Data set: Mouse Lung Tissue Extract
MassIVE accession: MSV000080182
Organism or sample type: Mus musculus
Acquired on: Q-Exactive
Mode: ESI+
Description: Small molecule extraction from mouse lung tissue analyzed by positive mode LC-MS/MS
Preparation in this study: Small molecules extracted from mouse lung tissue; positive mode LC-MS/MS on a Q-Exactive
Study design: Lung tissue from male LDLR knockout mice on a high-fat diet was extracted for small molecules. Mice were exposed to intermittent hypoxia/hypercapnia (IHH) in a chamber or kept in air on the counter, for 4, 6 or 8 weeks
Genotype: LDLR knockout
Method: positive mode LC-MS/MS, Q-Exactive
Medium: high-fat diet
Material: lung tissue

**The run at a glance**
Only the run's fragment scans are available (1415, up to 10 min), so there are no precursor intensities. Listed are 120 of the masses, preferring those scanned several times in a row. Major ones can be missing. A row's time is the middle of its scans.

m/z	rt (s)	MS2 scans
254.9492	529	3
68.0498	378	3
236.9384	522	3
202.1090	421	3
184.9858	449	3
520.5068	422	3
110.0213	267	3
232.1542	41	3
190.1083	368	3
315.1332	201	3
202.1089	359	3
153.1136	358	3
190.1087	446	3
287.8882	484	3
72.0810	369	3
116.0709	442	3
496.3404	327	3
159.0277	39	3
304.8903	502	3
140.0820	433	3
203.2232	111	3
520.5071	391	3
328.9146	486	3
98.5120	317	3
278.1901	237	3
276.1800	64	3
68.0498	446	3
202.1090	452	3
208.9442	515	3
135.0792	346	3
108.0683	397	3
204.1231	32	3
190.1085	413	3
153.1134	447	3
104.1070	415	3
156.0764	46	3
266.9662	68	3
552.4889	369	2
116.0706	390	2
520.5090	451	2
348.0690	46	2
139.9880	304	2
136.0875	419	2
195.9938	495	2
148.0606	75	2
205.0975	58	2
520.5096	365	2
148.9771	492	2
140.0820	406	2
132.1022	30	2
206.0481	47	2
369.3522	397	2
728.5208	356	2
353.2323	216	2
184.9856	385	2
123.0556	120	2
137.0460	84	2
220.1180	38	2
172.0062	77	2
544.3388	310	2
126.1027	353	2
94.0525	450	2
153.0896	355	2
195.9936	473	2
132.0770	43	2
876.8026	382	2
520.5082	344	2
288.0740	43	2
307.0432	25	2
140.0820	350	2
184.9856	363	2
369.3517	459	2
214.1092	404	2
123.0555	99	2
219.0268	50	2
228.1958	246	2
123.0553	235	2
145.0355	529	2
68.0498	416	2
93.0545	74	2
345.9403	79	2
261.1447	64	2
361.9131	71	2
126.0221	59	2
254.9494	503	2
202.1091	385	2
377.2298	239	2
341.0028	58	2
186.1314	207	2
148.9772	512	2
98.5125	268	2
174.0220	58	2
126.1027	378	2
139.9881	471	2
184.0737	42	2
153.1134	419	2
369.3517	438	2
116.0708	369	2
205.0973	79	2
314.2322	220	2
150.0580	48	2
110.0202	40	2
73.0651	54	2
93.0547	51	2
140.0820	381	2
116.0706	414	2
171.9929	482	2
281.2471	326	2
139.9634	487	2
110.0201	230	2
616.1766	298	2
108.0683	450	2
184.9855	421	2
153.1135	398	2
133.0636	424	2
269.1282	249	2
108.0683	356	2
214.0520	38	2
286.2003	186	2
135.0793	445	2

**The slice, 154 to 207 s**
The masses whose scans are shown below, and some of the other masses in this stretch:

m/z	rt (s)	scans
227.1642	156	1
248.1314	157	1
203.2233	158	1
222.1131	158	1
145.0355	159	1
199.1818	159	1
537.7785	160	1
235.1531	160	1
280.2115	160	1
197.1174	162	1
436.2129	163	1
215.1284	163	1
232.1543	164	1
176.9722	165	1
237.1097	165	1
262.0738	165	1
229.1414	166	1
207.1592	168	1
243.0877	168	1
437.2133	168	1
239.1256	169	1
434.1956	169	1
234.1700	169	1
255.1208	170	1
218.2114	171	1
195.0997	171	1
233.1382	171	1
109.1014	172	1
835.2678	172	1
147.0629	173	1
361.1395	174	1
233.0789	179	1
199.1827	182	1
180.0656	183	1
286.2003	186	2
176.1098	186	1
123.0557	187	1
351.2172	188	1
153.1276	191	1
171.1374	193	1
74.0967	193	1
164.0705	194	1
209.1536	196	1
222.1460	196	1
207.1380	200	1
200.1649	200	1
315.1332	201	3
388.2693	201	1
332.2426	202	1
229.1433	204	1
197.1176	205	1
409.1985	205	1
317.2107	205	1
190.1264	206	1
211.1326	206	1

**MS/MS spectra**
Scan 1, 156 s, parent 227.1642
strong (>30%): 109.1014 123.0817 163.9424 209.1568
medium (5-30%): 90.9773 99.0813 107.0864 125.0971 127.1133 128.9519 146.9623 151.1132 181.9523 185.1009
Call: Tentative composition C13H23O3+. This spectrum alone may not be enough to confirm it.

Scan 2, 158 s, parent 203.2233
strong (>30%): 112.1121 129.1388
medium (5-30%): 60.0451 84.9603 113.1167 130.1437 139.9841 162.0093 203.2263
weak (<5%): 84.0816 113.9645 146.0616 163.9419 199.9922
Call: Spermine, NCCCNCCCCNCCCN; C10H26N4, [M+H]+. No standard was run.

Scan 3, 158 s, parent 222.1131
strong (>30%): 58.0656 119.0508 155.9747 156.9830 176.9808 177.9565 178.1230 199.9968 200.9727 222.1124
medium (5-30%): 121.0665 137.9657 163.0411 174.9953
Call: Tentative composition C12H16NO3+. This spectrum alone may not be enough to confirm it. Much of the strong signal is not assigned to this ion.

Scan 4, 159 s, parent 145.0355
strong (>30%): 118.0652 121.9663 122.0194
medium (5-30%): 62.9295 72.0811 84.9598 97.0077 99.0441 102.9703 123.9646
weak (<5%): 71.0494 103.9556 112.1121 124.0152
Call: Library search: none. No confident formula.

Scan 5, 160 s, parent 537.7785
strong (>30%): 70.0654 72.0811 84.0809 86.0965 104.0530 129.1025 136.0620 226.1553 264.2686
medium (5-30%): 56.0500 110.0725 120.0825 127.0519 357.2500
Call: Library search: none. No confident formula. Small ions: 86.0965 C5H12N+, 84.0809 C5H10N+, 72.0811 C4H10N+, 70.0654 C4H8N+, 56.0500 C3H6N+. Possible markers: 86.0965 (leucine or isoleucine immonium), 84.0809 (lysine or pipecolate immonium), 70.0654 (proline immonium).

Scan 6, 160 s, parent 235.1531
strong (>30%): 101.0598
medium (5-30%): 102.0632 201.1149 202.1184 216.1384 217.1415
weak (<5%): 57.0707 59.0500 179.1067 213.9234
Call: Composition C14H20NO2+; not identified further. What was isolated is the M+1 isotope of that ion. Confidence 0.94.

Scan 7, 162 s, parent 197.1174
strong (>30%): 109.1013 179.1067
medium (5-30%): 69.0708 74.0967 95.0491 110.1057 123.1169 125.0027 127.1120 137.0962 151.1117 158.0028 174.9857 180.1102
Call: Tentative composition C11H17O3+. Confidence 0.89.
Annotated peaks: m/z 69.0708 C5H9+ loss of C6H8O3; m/z 95.0491 C6H7O+ loss of C5H10O2; m/z 109.1013 C8H13+ loss of C3H4O3; m/z 123.1169 C9H15+ loss of C2H2O3; m/z 127.1120 C8H15O+ loss of C3H2O2; m/z 137.0962 C9H13O+ loss of C2H4O2; m/z 151.1117 C10H15O+ loss of CH2O2; m/z 179.1067 C11H15O2+ loss of H2O

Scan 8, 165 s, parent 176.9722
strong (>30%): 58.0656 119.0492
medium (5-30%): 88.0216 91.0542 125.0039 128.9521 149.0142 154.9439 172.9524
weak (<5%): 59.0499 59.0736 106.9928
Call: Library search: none. No confident formula.

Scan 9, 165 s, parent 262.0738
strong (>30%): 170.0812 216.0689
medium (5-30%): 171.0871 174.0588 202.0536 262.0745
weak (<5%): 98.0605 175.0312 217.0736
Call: Tentative composition C10H16NO5S+. Confidence 0.75. Class: Carboxylic acids and derivatives.
Annotated peaks: m/z 170.0812 C8H12NO3+ loss of C2H4O2S; m/z 174.0588 C7H12NO2S+ loss of C3H4O3; m/z 202.0536 C8H12NO3S+ loss of C2H4O2; m/z 216.0689 C9H14NO3S+ loss of CH2O2; m/z 262.0745 C10H16NO5S+ (precursor)

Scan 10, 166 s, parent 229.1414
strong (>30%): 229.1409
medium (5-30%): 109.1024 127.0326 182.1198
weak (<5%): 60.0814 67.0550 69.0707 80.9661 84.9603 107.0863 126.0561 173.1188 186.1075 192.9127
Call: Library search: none. No confident formula. Small ions: 60.0814 C3H10N+.

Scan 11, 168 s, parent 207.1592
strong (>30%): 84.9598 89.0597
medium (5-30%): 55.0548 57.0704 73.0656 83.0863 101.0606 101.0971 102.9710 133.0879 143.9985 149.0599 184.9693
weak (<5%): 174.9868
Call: Likely Triethylene glycol monobutyl ether, CCCCOCCOCCOCCO (C10H22O4, [M+H]+). Confidence 0.85. Class: Organooxygen compounds.
Structure candidates for C10H22O4 [M+H]+, most likely first: Triethylene glycol monobutyl ether, CCCCOCCOCCOCCO: 0.85; none of these: 0.15
Annotated peaks: m/z 55.0548 C4H7+; m/z 57.0704 C4H9+ (*CCCC); m/z 73.0656 C4H9O+ (*OCCCC); m/z 83.0863 C6H11+; m/z 89.0597 C4H9O2+ (*CCOCCO); m/z 101.0606 C5H9O2+; m/z 101.0971 C6H13O+ (*CCOCCCC)

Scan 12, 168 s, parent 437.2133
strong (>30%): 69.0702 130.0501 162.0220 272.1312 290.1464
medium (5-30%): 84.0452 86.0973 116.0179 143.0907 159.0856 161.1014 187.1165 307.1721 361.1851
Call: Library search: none. No confident formula. Small ions: 130.0501 C5H8NO3+, 86.0973 C5H12N+, 84.0452 C4H6NO+, 69.0702 C5H9+. Possible markers: 86.0973 (leucine or isoleucine immonium), 84.0452 (glutamate or glutamine fragment).

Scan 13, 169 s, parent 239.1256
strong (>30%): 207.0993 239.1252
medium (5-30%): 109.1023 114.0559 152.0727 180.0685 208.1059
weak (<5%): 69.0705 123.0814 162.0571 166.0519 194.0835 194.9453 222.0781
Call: C11H20NaO4+; most likely C11H20O4 as [M+Na]+. No structure assigned. Confidence 0.87.
Annotated peaks: m/z 69.0705 C5H9+ loss of C6H11NaO4; m/z 109.1023 C8H13+ loss of C3H7NaO4; m/z 123.0814 C8H11O+; m/z 207.0993 C10H16NaO3+ loss of CH4O; m/z 239.1252 C11H20NaO4+ (precursor)

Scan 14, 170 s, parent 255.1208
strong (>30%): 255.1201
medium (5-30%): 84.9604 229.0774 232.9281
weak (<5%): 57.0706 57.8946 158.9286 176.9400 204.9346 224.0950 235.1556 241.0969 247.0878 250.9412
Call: Composition C11H20NaO5+; not identified further. Another ion of the same compound would help confirm this.

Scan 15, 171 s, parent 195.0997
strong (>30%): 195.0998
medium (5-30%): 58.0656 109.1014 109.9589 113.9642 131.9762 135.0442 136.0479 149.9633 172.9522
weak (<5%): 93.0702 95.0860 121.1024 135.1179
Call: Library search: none. No confident formula. Small ions: 109.1014 C8H13+, 95.0860 C7H11+, 58.0656 C3H8N+.

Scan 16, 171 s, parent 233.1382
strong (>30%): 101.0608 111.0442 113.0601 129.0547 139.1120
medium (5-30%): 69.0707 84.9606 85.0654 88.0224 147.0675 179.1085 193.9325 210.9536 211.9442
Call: C11H21O5+; most likely C11H20O5 as [M+H]+. No structure assigned. Confidence 0.88.
Structure candidates for C11H20O5 [M+H]+, most likely first: neopentyl glycol adipate, CC(C)(CO)COC(=O)CCCCC(=O)O: 0.45; none of these: 0.55
Annotated peaks: m/z 69.0707 C5H9+ loss of C6H12O5; m/z 85.0654 C5H9O+ loss of C6H12O4; m/z 101.0608 C5H9O2+ loss of C6H12O3; m/z 111.0442 C6H7O2+; m/z 113.0601 C6H9O2+ loss of C5H12O3; m/z 129.0547 C6H9O3+ loss of C5H12O2; m/z 139.1120 C9H15O+ loss of C2H6O4

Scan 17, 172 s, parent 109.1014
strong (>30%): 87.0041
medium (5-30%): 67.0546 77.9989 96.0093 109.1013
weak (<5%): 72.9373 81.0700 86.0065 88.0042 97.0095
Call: Composition C8H13+; not identified further. This scan alone may not settle the call. Much of the strong signal is not assigned to this ion.

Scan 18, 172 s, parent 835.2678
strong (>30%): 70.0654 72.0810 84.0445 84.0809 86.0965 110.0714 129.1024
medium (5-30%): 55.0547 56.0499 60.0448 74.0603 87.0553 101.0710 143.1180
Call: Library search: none. No confident formula. Small ions: 101.0710 C4H9N2O+, 87.0553 C3H7N2O+, 86.0965 C5H12N+, 84.0809 C5H10N+, 84.0445 C4H6NO+, 74.0603 C3H8NO+, 72.0810 C4H10N+, 70.0654 C4H8N+, 60.0448 C2H6NO+, 56.0499 C3H6N+, 55.0547 C4H7+. Possible markers: 86.0965 (leucine or isoleucine immonium), 84.0809 (lysine or pipecolate immonium), 84.0445 (glutamate or glutamine fragment).

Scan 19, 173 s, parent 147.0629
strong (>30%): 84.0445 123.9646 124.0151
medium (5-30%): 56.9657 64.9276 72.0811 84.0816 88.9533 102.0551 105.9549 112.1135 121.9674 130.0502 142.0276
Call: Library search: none. No confident formula. Small ions: 102.0551 C4H8NO2+.

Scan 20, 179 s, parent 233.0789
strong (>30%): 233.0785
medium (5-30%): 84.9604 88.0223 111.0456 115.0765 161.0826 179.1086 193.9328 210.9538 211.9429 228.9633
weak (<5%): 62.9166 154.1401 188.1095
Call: Composition C11H14NaO4+; not identified further. Another ion of the same compound would help confirm this.

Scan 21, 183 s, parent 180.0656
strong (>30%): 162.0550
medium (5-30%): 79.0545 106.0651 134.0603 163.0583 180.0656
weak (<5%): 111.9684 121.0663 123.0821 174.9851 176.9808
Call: C9H10NO3+; most likely C9H9NO3 as [M+H]+. No structure assigned. Confidence 0.88.
Annotated peaks: m/z 79.0545 C6H7+ loss of C3H3NO3; m/z 106.0651 C7H8N+ loss of C2H2O3; m/z 134.0603 C8H8NO+ loss of CH2O2; m/z 162.0550 C9H8NO2+ loss of H2O; m/z 180.0656 C9H10NO3+ (precursor)

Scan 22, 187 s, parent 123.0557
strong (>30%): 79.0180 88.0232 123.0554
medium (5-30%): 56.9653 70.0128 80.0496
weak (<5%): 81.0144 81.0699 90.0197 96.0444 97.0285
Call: C6H7N2O+; most likely C6H6N2O as [M+H]+. No structure assigned.

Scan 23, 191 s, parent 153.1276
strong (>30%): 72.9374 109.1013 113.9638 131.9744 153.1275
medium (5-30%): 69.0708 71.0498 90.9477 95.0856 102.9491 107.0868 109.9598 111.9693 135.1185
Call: Composition C10H17O+; not identified further. Much of the strong signal is not assigned to this ion.

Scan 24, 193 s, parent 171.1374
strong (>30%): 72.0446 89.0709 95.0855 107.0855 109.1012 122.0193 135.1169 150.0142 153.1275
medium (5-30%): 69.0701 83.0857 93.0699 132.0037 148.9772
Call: Composition C10H19O2+; not identified further. Confidence 1.00.
Annotated peaks: m/z 69.0701 C5H9+ loss of C5H10O2; m/z 83.0857 C6H11+ loss of C4H8O2; m/z 93.0699 C7H9+; m/z 95.0855 C7H11+ loss of C3H8O2; m/z 107.0855 C8H11+; m/z 109.1012 C8H13+ loss of C2H6O2; m/z 135.1169 C10H15+ loss of 2 H2O; m/z 153.1275 C10H17O+ loss of H2O

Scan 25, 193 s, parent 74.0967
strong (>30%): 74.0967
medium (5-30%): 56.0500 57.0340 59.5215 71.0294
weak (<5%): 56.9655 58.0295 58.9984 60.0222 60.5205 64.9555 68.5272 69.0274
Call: Tentative composition C4H12N+.

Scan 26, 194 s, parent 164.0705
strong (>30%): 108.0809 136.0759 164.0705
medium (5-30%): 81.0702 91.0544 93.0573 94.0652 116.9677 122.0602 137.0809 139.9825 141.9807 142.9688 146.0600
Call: Tentative composition C9H10NO2+. Confidence 0.90.
Annotated peaks: m/z 81.0702 C6H9+ loss of C3HNO2; m/z 91.0544 C7H7+ loss of C2H3NO2; m/z 93.0573 C6H7N+•; m/z 94.0652 C6H8N+ loss of C3H2O2; m/z 108.0809 C7H10N+ loss of C2O2; m/z 122.0602 C7H8NO+ loss of C2H2O; m/z 136.0759 C8H10NO+ loss of CO; m/z 146.0600 C9H8NO+ loss of H2O; m/z 164.0705 C9H10NO2+ (precursor)

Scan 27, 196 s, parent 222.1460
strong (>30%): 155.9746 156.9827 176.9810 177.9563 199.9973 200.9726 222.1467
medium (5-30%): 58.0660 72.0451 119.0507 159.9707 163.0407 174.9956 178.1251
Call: Composition C11H21NNaO2+; not identified further. Another ion of the same compound would help confirm this. Much of the strong signal is not assigned to this ion.

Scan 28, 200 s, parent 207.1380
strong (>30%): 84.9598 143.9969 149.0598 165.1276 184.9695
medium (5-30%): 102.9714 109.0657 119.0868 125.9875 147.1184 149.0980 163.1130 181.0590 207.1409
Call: Tentative composition C13H19O2+. This scan alone may not settle the call. Much of the strong signal is not assigned to this ion.

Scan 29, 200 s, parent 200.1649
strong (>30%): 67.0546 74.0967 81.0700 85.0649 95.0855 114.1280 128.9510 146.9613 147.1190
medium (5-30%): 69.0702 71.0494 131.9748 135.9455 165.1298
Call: Composition C11H22NO2+; not identified further. This scan alone may not settle the call. Confidence 0.90.
Structure candidates for C11H21NO2 [M+H]+, most likely first: 10-oxoundecanamide, CC(=O)CCCCCCCCC(N)=O: 0.12; 11-oxoundecanamide, NC(=O)CCCCCCCCCC=O: 0.07; none of these: 0.81
Annotated peaks: m/z 67.0546 C5H7+ loss of C6H15NO2; m/z 69.0702 C5H9+ loss of C6H13NO2; m/z 71.0494 C4H7O+ loss of C7H15NO; m/z 74.0967 C4H12N+ loss of C7H10O2; m/z 81.0700 C6H9+ loss of C5H13NO2; m/z 85.0649 C5H9O+ loss of C6H13NO; m/z 95.0855 C7H11+ loss of C4H11NO2; m/z 114.1280 C7H16N+ loss of C4H6O2

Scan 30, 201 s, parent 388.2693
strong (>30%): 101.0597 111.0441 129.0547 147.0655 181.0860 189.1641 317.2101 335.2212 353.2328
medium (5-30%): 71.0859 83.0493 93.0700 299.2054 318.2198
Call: Tentatively 6-keto-PGF1a, CCCCCC(O)C=CC1C(O)CC(O)C1CC(=O)CCCCC(=O)O (C20H34O6, [M+NH4]+). Confidence 0.60.
Structure candidates for C20H34O6 [M+NH4]+, most likely first: 6-keto-PGF1a, CCCCCC(O)C=CC1C(O)CC(O)C1CC(=O)CCCCC(=O)O: 0.60; CCCCCC(O)C=CC1C(O)CC2OC(C(O)CCCC(=O)O)CC21: 0.05; CCCCCC=CCC(O)C=CC(O)C1CC(O)C(CCCC(=O)O)O1: 0.04; none of these: 0.31
Annotated peaks: m/z 71.0859 C5H11+; m/z 83.0493 C5H7O+; m/z 93.0700 C7H9+; m/z 101.0597 C5H9O2+; m/z 111.0441 C6H7O2+; m/z 129.0547 C6H9O3+; m/z 147.0655 C6H11O4+; m/z 181.0860 C10H13O3+; m/z 189.1641 C14H21+; m/z 317.2101 C20H29O3+; m/z 318.2198 C20H30O3+•; m/z 335.2212 C20H31O4+ loss of 2 H2O + NH3; m/z 353.2328 C20H33O5+ loss of H2O + NH3

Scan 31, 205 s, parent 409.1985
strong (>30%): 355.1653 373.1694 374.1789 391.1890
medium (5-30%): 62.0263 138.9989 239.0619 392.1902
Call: Elutes with scan 30, and the two masses fit one molecule, C20H34O6, as [M+NH4]+ there and [M+K]+ here. From this scan alone: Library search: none. No confident formula. Precursor loses H2O to 391.1890, 3 H2O to 355.1653.

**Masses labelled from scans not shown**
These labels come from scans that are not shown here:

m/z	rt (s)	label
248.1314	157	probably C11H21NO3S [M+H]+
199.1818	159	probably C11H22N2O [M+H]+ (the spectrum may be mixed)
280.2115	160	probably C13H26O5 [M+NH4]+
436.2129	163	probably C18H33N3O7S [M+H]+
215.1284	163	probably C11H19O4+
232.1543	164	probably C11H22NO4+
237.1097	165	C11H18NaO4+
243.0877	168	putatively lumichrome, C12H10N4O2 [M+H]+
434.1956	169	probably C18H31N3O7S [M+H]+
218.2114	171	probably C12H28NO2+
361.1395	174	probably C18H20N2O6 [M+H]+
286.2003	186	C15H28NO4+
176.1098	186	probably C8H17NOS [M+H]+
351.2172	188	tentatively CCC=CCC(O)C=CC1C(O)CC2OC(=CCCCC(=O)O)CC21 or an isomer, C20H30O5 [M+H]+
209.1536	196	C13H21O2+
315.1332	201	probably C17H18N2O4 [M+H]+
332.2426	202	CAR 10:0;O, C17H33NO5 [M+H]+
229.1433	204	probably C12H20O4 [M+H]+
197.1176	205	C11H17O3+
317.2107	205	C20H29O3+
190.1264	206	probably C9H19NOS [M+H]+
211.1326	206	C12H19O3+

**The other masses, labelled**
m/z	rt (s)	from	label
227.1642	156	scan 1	tentatively C13H23O3+
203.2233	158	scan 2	likely Spermine, C10H26N4 [M+H]+
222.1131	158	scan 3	tentatively C12H16NO3+ (the spectrum may be mixed)
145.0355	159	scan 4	unassigned
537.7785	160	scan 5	unassigned
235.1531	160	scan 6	perhaps an isotope peak of C14H20NO2+
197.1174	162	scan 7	tentatively C11H17O3+
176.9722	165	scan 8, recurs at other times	unassigned (perhaps background, or a peak's tail)
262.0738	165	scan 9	tentatively C10H16NO5S+
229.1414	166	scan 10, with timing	probably [M+Na]+ of the molecule that gives 207.1592 (likely Triethylene glycol monobutyl ether), usually a lab contaminant
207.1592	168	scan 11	likely Triethylene glycol monobutyl ether, C10H22O4 [M+H]+, usually a lab contaminant
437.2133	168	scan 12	unassigned
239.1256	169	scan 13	probably C11H20O4 [M+Na]+
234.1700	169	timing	probably [M+NH4]+ of the molecule that gives 239.1256 (C11H20O4)
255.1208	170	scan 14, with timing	probably [M+Na]+ of the molecule that gives 233.1382 (C11H20O5)
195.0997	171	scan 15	unassigned
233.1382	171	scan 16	probably C11H20O5 [M+H]+
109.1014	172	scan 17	probably C8H13+ (the spectrum may be mixed)
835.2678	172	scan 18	unassigned
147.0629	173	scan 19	unassigned
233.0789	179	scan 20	probably C11H14NaO4+
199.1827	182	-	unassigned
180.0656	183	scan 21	probably C9H9NO3 [M+H]+
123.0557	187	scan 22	probably C6H6N2O [M+H]+
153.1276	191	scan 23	probably C10H17O+ (the spectrum may be mixed)
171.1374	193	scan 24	C10H19O2+
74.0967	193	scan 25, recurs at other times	tentatively C4H12N+ (perhaps background, or a peak's tail)
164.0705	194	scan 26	tentatively C9H10NO2+
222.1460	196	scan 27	probably C11H21NNaO2+ (the spectrum may be mixed)
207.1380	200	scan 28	tentatively C13H19O2+ (the spectrum may be mixed)
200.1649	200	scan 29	probably C11H22NO2+
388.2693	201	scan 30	tentatively 6-keto-PGF1a, C20H34O6 [M+NH4]+
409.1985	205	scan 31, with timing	probably [M+K]+ of the molecule that gives 388.2693 (tentatively 6-keto-PGF1a)

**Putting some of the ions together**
- At 168 s, 2 masses probably come from one molecule, likely Triethylene glycol monobutyl ether (C10H22O4), usually a lab contaminant: 207.1592 [M+H]+ and 229.1414 [M+Na]+.
- At 169 s, 2 masses probably come from one molecule, C11H20O4: 239.1256 [M+Na]+ and 234.1700 [M+NH4]+.
- At 171 s, 2 masses probably come from one molecule, C11H20O5: 233.1382 [M+H]+ and 255.1208 [M+Na]+.
- At 201 s, 2 masses probably come from one molecule, tentatively 6-keto-PGF1a (C20H34O6): 388.2693 [M+NH4]+ and 409.1985 [M+K]+.